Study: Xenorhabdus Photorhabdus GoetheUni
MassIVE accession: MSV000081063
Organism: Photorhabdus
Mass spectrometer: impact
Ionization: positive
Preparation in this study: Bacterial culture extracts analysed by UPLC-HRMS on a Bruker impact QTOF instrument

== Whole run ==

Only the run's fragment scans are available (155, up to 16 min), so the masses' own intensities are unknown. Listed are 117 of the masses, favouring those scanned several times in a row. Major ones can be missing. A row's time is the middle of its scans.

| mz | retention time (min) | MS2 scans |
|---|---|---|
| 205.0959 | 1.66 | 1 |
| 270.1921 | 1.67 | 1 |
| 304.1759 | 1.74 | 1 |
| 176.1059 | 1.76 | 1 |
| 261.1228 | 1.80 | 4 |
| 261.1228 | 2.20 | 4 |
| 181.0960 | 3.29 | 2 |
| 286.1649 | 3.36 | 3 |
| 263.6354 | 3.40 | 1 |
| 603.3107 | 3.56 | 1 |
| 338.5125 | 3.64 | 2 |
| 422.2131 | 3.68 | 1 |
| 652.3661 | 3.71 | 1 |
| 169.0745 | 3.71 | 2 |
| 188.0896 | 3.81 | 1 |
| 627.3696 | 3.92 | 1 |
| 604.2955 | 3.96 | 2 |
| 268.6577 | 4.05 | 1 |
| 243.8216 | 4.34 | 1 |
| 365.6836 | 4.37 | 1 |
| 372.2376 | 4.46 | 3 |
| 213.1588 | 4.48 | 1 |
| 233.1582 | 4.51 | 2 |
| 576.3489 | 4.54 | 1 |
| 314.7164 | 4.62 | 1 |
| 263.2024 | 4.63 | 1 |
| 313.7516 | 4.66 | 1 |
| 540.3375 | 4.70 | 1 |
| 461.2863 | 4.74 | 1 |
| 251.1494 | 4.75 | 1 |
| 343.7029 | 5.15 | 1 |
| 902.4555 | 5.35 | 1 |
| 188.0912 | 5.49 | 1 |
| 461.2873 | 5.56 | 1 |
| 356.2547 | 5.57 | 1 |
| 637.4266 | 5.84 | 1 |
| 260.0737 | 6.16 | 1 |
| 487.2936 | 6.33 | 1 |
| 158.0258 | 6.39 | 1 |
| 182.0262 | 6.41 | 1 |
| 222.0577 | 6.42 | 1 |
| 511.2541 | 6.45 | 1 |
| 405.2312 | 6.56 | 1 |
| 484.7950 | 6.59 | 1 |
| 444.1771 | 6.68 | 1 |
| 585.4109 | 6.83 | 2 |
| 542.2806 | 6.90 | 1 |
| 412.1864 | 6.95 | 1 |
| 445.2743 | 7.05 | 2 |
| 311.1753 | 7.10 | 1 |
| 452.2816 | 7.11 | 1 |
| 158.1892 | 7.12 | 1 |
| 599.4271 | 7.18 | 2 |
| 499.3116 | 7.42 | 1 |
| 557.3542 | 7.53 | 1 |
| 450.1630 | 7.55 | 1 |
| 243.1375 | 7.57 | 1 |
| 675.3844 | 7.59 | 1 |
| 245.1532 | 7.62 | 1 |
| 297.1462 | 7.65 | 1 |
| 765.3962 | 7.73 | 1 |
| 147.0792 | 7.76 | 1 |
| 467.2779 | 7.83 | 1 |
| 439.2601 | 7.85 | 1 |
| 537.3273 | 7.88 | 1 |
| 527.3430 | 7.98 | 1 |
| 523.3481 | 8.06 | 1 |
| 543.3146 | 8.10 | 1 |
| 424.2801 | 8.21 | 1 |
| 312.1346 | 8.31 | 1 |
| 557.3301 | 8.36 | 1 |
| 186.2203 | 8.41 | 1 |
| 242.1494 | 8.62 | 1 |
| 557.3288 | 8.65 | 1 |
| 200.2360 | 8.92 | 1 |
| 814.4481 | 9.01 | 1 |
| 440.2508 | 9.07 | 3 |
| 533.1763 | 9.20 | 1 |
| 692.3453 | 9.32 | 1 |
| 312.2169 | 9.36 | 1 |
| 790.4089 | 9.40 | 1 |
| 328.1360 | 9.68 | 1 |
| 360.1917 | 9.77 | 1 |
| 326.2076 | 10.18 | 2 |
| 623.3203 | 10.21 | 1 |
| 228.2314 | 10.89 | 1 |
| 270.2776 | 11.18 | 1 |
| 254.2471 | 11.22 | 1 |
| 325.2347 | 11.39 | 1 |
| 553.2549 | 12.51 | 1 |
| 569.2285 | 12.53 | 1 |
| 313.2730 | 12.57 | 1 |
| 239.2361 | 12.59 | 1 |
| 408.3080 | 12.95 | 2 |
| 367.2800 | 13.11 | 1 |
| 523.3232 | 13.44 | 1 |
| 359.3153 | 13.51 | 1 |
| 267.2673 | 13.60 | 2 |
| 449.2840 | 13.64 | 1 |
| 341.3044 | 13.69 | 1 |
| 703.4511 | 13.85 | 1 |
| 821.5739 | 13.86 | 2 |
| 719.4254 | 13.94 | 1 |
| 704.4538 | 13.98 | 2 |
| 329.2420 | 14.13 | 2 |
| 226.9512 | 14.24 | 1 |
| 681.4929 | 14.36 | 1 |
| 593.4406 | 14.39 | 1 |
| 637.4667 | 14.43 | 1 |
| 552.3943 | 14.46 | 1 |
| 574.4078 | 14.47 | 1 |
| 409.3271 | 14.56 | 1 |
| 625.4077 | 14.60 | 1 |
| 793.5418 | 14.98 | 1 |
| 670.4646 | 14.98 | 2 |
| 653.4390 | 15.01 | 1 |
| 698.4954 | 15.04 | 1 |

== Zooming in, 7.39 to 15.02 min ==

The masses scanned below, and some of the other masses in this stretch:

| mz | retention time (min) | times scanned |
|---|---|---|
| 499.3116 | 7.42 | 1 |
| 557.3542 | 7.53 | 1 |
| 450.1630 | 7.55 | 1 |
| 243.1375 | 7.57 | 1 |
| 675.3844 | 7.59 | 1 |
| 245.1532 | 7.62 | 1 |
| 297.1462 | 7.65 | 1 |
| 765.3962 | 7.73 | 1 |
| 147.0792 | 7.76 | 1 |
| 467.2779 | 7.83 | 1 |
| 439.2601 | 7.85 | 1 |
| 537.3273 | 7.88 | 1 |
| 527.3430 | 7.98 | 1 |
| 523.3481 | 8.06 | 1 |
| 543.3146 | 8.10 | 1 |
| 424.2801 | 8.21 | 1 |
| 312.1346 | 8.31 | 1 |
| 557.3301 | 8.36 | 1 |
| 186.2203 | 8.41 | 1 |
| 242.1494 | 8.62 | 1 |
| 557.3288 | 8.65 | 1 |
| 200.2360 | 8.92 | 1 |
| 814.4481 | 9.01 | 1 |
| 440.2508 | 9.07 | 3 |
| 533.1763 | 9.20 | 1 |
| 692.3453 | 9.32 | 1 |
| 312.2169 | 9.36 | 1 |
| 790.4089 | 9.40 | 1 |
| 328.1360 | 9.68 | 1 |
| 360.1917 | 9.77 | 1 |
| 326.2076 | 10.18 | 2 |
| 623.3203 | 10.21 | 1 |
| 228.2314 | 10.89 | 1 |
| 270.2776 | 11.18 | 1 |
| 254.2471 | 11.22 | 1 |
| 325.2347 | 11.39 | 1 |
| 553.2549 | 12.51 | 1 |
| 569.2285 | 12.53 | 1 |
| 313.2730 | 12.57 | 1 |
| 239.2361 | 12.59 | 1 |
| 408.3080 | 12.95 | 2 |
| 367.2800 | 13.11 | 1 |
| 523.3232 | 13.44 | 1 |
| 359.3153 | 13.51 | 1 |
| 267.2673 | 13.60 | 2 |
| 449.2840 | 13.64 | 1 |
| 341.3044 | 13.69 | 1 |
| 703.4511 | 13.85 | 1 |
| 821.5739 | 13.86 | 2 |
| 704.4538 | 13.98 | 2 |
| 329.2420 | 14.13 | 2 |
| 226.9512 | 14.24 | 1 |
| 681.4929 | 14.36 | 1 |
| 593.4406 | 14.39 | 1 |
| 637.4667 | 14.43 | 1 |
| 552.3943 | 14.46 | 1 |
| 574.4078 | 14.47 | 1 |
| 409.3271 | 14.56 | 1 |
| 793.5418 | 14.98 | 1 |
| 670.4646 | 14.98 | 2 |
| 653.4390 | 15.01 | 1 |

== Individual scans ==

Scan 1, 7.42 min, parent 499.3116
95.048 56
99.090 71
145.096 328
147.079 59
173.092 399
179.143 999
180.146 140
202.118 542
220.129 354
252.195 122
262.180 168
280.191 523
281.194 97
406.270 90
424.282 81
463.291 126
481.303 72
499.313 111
Tentative formulas, best first: C29H43N2O5+, score 0.57; C24H43N4O7+, score 0.16. Top candidate: [M+H]+ of C29H42N2O5. Under C29H43N2O5+: assigned product ions: 481.303 C29H41N2O4+, 463.291 C29H39N2O3+, 424.282 C27H38NO3+, 406.270 C27H36NO2+, 262.180 C16H24NO2+, 252.195 C15H26NO2+, 179.143 C12H19O+, 173.092 C7H13N2O3+, 147.079 C10H11O+, 145.096 C6H13N2O2+, 99.090 C5H11N2+, 95.048 C6H7O+. Mass differences fit 2 H2O to 463.291.

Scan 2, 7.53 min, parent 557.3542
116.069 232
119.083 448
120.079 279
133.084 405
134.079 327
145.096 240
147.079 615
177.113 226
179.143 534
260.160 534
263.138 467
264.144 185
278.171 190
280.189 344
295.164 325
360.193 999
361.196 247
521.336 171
Tentative formulas, best first: C32H49N2O6+, score 0.27. By mass alone: 134.079 C5H12NO3+, 116.069 C5H10NO2+.

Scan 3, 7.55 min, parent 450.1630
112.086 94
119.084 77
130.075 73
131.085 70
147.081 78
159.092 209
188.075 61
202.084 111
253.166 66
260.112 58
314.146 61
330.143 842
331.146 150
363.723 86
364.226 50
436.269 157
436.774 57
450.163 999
Likely formula C22H25N3O6 ([M+Na]+, ion C22H25N3NaO6+). This ion alone may not settle the call. Confidence 0.72.
Assigned peaks: 450.163 C22H25N3NaO6+ (precursor) | 202.084 C12H12NO2+ | 147.081 C10H11O+ | 131.085 C10H11+ | 112.086 C5H10N3+

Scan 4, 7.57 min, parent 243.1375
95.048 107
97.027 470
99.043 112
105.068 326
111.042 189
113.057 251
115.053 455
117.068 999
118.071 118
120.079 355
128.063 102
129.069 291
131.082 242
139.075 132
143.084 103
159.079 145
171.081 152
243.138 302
Tentative formulas, best first: C16H19O2+, score 0.82. Under C16H19O2+: assigned product ions: 159.079 C11H11O+, 143.084 C11H11+, 139.075 C8H11O2+, 131.082 C10H11+, 129.069 C10H9+, 117.068 C9H9+, 115.053 C9H7+, 113.057 C6H9O2+, 111.042 C6H7O2+, 105.068 C8H9+, 99.043 C5H7O2+, 97.027 C5H5O2+, 95.048 C6H7O+.

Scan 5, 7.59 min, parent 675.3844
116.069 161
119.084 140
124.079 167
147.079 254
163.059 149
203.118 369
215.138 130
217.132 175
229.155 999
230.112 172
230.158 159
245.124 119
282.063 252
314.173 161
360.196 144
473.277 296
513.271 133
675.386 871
By mass alone: 116.069 C5H10NO2+.

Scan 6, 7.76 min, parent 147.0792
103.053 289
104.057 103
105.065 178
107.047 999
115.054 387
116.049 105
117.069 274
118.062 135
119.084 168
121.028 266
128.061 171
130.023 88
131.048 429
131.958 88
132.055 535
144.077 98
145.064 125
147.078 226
Likely formula C10H10O ([M+H]+, ion C10H11O+). Confidence 0.90.
Assigned peaks: 147.078 C10H11O+ (precursor) | 131.048 C9H7O+ loss of CH4 | 119.084 C9H11+ loss of CO | 117.069 C9H9+ loss of CH2O | 115.054 C9H7+ loss of CH4O | 107.047 C7H7O+ loss of C3H4 | 103.053 C8H7+ loss of C2H4O

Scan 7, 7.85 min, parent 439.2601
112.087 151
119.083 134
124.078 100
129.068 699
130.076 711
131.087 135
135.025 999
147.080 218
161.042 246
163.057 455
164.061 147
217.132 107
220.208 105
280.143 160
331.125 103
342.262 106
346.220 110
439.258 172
Tentative formulas, best first: C23H39N2O4S+, score 0.12.

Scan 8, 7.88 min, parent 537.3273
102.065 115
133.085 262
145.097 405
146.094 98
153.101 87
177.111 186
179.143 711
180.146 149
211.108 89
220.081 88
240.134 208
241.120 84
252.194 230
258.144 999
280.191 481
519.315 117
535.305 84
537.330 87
[M+H]+ of C27H44N4O7; a weak lead is Glidobactin G, CCCCCCCC=CC=CC(=O)NC(C(=O)NC1CC(O)CCNC(=O)C=CC(CO)NC1=O)C(C)O or something close to it. Confidence 0.68. Class: Carboxylic acids and derivatives.
Assigned peaks: 519.315 C27H43N4O6+ loss of H2O | 252.194 C15H26NO2+ | 241.120 C16H17O2+ | 220.081 C8H14NO6+ | 179.143 C12H19O+ | 153.101 C8H13N2O+ | 146.094 C10H12N+ | 145.097 C6H13N2O2+ | 102.065 C3H8N3O+

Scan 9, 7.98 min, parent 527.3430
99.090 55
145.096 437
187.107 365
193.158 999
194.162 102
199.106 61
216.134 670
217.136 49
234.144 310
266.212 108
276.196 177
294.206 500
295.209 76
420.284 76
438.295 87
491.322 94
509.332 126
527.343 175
Tentative formulas, best first: C31H47N2O5+, score 0.64; C26H47N4O7+, score 0.14. Top candidate: [M+H]+ of C31H46N2O5. Under C31H47N2O5+: fragment formulas: 509.332 C31H45N2O4+, 491.322 C31H43N2O3+, 438.295 C28H40NO3+, 420.284 C28H38NO2+, 294.206 C17H28NO3+, 276.196 C17H26NO2+, 266.212 C16H28NO2+, 199.106 C9H15N2O3+, 193.158 C13H21O+, 187.107 C8H15N2O3+, 145.096 C6H13N2O2+, 99.090 C5H11N2+. Mass differences fit H2O to 509.332.

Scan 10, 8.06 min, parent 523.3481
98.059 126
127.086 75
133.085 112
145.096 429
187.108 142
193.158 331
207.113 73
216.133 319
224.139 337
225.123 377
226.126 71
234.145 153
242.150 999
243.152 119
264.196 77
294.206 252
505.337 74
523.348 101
Likely formula C27H46N4O6 ([M+H]+, ion C27H47N4O6+). Confidence 0.83. Class: Carboxylic acids and derivatives.
Assigned peaks: 523.348 C27H47N4O6+ (precursor) | 505.337 C27H45N4O5+ loss of H2O | 294.206 C17H28NO3+ | 264.196 C16H26NO2+ | 216.133 C9H18N3O3+ | 193.158 C13H21O+ | 187.108 C8H15N2O3+ | 145.096 C6H13N2O2+ | 127.086 C6H11N2O+ | 98.059 C5H8NO+

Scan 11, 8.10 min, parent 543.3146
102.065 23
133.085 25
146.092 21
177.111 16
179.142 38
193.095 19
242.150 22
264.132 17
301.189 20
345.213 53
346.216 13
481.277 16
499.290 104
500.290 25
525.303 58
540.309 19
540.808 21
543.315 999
Best ion formula, uncertain: C27H44N4NaO6+. This ion alone may not settle the call. Confidence 0.88.
Assigned peaks: 543.315 C27H44N4NaO6+ (precursor) | 525.303 C27H42N4NaO5+ loss of H2O | 179.142 C12H19O+ | 102.065 C3H8N3O+

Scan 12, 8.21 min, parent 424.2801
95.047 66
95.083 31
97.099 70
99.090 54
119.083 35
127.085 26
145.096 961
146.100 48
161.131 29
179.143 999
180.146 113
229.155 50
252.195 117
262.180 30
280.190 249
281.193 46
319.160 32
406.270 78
Best ion formula, uncertain: C22H38N3O5+. Confidence 0.51.
Assigned peaks: 406.270 C22H36N3O4+ loss of H2O | 252.195 C15H26NO2+ loss of C7H12N2O3 | 179.143 C12H19O+ | 145.096 C6H13N2O2+ | 99.090 C5H11N2+ | 97.099 C7H13+ | 95.047 C6H7O+

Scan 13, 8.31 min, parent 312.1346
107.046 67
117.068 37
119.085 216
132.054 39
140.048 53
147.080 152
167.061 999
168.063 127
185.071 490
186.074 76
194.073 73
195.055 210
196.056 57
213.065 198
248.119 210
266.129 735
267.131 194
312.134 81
[M+H]+ of C17H17N3O3; best candidate, uncertain: CC(C)C(NC(=O)c1cc2c(cn1)[nH]c1ccccc12)C(=O)O. Confidence 0.56.
Structure candidates for C17H17N3O3 [M+H]+, most likely first: CC(C)C(NC(=O)c1cc2c(cn1)[nH]c1ccccc12)C(=O)O: 0.56 | CC(C)C(NC(=O)c1nccc2c1[nH]c1ccccc12)C(=O)O (in silico): 0.05 | other: 0.39
Assigned peaks: 312.134 C17H18N3O3+ (precursor) | 266.129 C16H16N3O+ loss of CH2O2 | 213.065 C12H9N2O2+ loss of C5H9NO | 195.055 C12H7N2O+ loss of C5H11NO2 | 167.061 C11H7N2+ loss of C6H11NO3 | 147.080 C10H11O+ loss of C7H7N3O2 | 140.048 C10H6N+ loss of C7H12N2O3 | 119.085 C9H11+ loss of C8H7N3O3

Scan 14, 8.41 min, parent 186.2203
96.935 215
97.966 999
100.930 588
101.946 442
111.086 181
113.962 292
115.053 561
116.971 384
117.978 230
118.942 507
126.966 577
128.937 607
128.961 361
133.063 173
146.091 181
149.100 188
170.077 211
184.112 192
Best ion formula, uncertain: C12H28N+. This scan alone may not settle the call. Much of the strong signal is not assigned to this ion.

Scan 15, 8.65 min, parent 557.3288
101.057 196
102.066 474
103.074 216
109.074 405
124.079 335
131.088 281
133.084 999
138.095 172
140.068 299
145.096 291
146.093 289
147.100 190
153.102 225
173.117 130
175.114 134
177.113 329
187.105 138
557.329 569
Best ion formula, uncertain: C28H46N4NaO6+. This ion alone may not settle the call. Confidence 0.76.
Assigned peaks: 557.329 C28H46N4NaO6+ (precursor) | 173.117 C9H17O3+ | 153.102 C8H13N2O+ | 147.100 C7H15O3+ | 103.074 C5H11O2+ | 102.066 C3H8N3O+

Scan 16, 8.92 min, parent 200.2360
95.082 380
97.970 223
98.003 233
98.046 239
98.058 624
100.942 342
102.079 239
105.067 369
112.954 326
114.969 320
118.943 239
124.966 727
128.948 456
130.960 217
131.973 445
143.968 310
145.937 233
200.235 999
Best ion formula, uncertain: C13H30N+. Much of the strong signal is not assigned to this ion.

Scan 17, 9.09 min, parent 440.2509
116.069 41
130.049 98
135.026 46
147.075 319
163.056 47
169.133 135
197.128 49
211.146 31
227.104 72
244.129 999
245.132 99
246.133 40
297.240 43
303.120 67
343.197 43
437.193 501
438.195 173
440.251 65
Best ion formula, uncertain: C20H34N5O6+. The call may need more than this one scan. Confidence 0.65.
Structure candidates for C20H33N5O6 [M+H]+, most likely first: CC(C)C(NC(=O)C1CCCN1)C(=O)N1CCCC1C(=O)NC(CCC(N)=O)C(=O)O (in silico): 0.13 | other: 0.87
Assigned peaks: 440.251 C20H34N5O6+ (precursor) | 303.120 C17H19O5+ | 227.104 C15H15O2+ | 197.128 C10H17N2O2+ | 169.133 C9H17N2O+ | 147.075 C5H11N2O3+ | 130.049 C5H8NO3+ | 116.069 C5H10NO2+

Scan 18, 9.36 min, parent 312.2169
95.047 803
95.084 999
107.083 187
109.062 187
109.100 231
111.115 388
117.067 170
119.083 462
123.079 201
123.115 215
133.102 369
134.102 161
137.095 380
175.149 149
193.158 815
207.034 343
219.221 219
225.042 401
Best ion formula, uncertain: C17H30NO4+. Confidence 0.77.
Assigned peaks: 193.158 C13H21O+ loss of C4H9NO3 | 137.095 C9H13O+ loss of C8H17NO3 | 133.102 C10H13+ loss of C7H17NO4 | 123.115 C9H15+ loss of C8H15NO4 | 123.079 C8H11O+ loss of C9H19NO3 | 119.083 C9H11+ loss of C8H19NO4 | 111.115 C8H15+ | 109.100 C8H13+ | 109.062 C7H9O+ | 95.084 C7H11+ | 95.047 C6H7O+

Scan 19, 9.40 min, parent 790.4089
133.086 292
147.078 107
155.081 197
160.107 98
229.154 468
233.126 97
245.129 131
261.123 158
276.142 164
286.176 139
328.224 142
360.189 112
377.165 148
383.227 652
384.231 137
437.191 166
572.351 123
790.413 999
[M+H]+ of C41H55N7O9; a weak lead is CCC(C)C(NC(=O)C1CCCN1C(=O)CNC(=O)C1CCCN1C(=O)C(Cc1ccccc1)NC(=O)C1CCCN1C(=O)C(N)Cc1ccc(O)cc1)C(=O)O or something close to it. Confidence 0.50.
Assigned peaks: 790.413 C41H56N7O9+ (precursor) | 233.126 C13H17N2O2+ | 160.107 C6H14N3O2+ | 155.081 C7H11N2O2+ | 147.078 C10H11O+

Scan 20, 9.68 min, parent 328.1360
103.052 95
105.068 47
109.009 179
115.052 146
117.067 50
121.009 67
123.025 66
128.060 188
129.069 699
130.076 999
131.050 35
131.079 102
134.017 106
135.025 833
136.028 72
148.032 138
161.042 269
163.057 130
Tentative formulas, best first: C19H22NO2S+, score 0.63. Top candidate: [M+H]+ of C19H21NO2S. Under C19H22NO2S+: assigned product ions: 163.057 C10H11S+, 161.042 C10H9S+, 135.025 C8H7S+, 129.069 C10H9+, 123.025 C7H7S+, 121.009 C7H5S+, 117.067 C9H9+, 115.052 C9H7+, 109.009 C6H5S+, 105.068 C8H9+, 103.052 C8H7+.

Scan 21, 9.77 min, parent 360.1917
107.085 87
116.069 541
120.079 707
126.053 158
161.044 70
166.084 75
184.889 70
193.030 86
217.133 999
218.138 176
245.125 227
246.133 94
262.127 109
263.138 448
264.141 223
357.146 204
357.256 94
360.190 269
[M+H]+ of C19H25N3O4; a weak lead is Pro-Phe-Pro, O=C(NC(Cc1ccccc1)C(=O)N1CCCC1C(=O)O)C1CCCN1 or something close to it. Confidence 0.53.
Assigned peaks: 360.190 C19H26N3O4+ (precursor) | 263.138 C14H19N2O3+ loss of C5H7NO | 245.125 C14H17N2O2+ loss of C5H9NO2 | 217.133 C13H17N2O+ loss of C6H9NO3 | 166.084 C9H12NO2+ loss of C10H14N2O2 | 126.053 C6H8NO2+ | 120.079 C8H10N+ | 116.069 C5H10NO2+ | 107.085 C8H11+

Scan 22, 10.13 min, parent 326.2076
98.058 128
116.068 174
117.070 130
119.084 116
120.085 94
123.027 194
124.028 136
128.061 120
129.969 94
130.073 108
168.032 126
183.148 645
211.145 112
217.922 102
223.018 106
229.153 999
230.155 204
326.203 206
Best ion formula, uncertain: C16H28N3O4+. The call may need more than this one scan. Confidence 0.53.
Assigned peaks: 326.203 C16H28N3O4+ (precursor) | 229.153 C11H21N2O3+ loss of C5H7NO | 183.148 C10H19N2O+ loss of C6H9NO3 | 119.084 C9H11+ | 117.070 C9H9+ | 116.068 C5H10NO2+ | 98.058 C5H8NO+

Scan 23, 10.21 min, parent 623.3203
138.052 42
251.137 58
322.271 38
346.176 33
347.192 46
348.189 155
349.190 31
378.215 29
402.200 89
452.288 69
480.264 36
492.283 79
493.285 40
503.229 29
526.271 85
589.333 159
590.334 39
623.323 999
Mass differences fit H2S to 589.333.

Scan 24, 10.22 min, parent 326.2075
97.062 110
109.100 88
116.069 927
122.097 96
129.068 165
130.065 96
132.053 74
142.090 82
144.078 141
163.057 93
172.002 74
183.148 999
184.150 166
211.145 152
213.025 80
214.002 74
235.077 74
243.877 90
By mass alone: 122.097 C8H12N+, 116.069 C5H10NO2+.

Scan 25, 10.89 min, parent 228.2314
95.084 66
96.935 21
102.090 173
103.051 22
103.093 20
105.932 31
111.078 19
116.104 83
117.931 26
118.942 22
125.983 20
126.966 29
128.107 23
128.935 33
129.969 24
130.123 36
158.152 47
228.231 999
Best ion formula, uncertain: C14H30NO+. Confidence 0.66.
Structure candidates for C14H29NO [M+H]+, most likely first: Tetradecanamide, CCCCCCCCCCCCCC(N)=O: 0.26 | other: 0.74
Assigned peaks: 228.231 C14H30NO+ (precursor) | 158.152 C9H20NO+ loss of C5H10 | 130.123 C7H16NO+ loss of C7H14 | 128.107 C7H14NO+ loss of C7H16 | 116.104 C6H14NO+ loss of C8H16 | 111.078 C7H11O+ | 102.090 C5H12NO+ loss of C9H18 | 95.084 C7H11+

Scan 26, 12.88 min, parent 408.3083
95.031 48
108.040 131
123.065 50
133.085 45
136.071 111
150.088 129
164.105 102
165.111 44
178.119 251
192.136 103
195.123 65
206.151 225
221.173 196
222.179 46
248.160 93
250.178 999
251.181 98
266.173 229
Tentative formulas, best first: C24H42NO4+, score 0.75. Under C24H42NO4+: assigned product ions: 266.173 C15H24NO3+, 250.178 C15H24NO2+, 248.160 C15H22NO2+, 221.173 C11H25O4+, 206.151 C13H20NO+, 192.136 C12H18NO+, 178.119 C11H16NO+, 165.111 C7H17O4+, 164.105 C10H14NO+, 123.065 C4H11O4+, 95.031 C2H7O4+.

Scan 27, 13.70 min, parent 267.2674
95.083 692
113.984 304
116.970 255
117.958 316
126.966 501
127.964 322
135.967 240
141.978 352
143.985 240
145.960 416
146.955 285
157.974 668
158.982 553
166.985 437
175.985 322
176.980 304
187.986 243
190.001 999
Best ion formula, uncertain: C18H35O+. This scan alone may not settle the call. Much of the strong signal is not assigned to this ion.

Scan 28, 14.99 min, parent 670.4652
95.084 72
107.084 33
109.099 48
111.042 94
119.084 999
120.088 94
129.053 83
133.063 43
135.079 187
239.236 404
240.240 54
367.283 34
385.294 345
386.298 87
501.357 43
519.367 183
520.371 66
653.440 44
Best ion formula, uncertain: C40H64NO7+. Confidence 0.85.
Assigned peaks: 653.440 C40H61O7+ loss of NH3 | 519.367 C31H51O6+ loss of C9H13NO | 501.357 C31H49O5+ loss of C9H15NO2 | 239.236 C16H31O+ | 135.079 C9H11O+ | 133.063 C9H9O+ | 129.053 C6H9O3+ | 119.084 C9H11+ | 111.042 C6H7O2+ | 109.099 C8H13+ | 95.084 C7H11+

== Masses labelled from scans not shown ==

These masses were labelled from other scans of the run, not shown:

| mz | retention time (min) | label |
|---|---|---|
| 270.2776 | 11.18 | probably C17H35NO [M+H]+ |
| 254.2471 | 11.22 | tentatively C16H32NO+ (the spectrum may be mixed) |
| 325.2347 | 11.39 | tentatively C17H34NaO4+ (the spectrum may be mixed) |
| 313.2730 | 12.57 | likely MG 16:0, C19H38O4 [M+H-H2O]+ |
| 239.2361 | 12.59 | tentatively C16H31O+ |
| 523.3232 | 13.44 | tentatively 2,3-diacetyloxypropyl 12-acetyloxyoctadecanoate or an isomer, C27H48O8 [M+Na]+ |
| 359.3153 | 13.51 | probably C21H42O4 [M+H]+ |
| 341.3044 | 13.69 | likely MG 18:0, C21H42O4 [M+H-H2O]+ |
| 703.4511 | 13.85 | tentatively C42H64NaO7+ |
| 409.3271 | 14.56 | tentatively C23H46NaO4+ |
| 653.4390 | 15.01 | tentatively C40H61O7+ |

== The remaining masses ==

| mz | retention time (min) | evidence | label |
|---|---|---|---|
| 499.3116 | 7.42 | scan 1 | not assigned |
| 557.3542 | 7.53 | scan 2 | not assigned |
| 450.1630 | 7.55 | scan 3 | probably C22H25N3O6 [M+Na]+ |
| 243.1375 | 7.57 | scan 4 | not assigned |
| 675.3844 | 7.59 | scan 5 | not assigned |
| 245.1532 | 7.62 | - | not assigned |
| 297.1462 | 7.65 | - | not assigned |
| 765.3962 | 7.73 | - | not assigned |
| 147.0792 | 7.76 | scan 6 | probably C10H10O [M+H]+ |
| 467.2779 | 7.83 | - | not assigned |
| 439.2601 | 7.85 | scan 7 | not assigned |
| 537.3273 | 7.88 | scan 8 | tentatively Glidobactin G or an isomer, C27H44N4O7 [M+H]+ |
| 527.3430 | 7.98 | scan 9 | not assigned |
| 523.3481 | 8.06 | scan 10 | probably C27H46N4O6 [M+H]+ |
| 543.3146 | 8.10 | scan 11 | tentatively C27H44N4NaO6+ |
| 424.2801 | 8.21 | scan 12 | tentatively C22H38N3O5+ |
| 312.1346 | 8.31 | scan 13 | tentatively CC(C)C(NC(=O)c1cc2c(cn1)[nH]c1ccccc12)C(=O)O, C17H17N3O3 [M+H]+ |
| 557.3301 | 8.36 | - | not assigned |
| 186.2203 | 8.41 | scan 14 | tentatively C12H28N+ (the spectrum may be mixed) |
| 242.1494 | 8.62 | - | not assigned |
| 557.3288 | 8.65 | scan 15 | tentatively C28H46N4NaO6+ |
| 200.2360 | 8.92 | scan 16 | tentatively C13H30N+ (the spectrum may be mixed) |
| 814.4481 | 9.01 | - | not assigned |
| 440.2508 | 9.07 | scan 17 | tentatively C20H34N5O6+ |
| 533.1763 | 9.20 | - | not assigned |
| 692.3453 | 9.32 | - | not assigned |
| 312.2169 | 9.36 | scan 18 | tentatively C17H30NO4+ |
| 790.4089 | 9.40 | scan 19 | tentatively CCC(C)C(NC(=O)C1CCCN1C(=O)CNC(=O)C1CCCN1C(=O)C(Cc1ccccc1)NC(=O)C1CCCN1C(=O)C(N)Cc1ccc(O)cc1)C(=O)O or an isomer, C41H55N7O9 [M+H]+ |
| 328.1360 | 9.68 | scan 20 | not assigned |
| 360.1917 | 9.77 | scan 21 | tentatively Pro-Phe-Pro or an isomer, C19H25N3O4 [M+H]+ |
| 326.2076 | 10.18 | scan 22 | tentatively C16H28N3O4+ |
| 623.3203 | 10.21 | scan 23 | not assigned |
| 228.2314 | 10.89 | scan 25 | tentatively C14H30NO+ |
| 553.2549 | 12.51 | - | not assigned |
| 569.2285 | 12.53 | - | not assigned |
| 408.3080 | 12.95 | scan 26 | not assigned |
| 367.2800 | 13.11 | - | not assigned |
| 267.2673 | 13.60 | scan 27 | tentatively C18H35O+ (the spectrum may be mixed) |
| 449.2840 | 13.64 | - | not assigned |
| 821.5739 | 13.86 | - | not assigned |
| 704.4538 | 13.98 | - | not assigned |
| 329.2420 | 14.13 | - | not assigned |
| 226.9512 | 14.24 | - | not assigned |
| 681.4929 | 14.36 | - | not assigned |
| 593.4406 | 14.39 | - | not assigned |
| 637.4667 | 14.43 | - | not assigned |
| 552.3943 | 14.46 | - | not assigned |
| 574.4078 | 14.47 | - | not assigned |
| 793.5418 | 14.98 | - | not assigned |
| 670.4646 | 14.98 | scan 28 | tentatively C40H64NO7+ |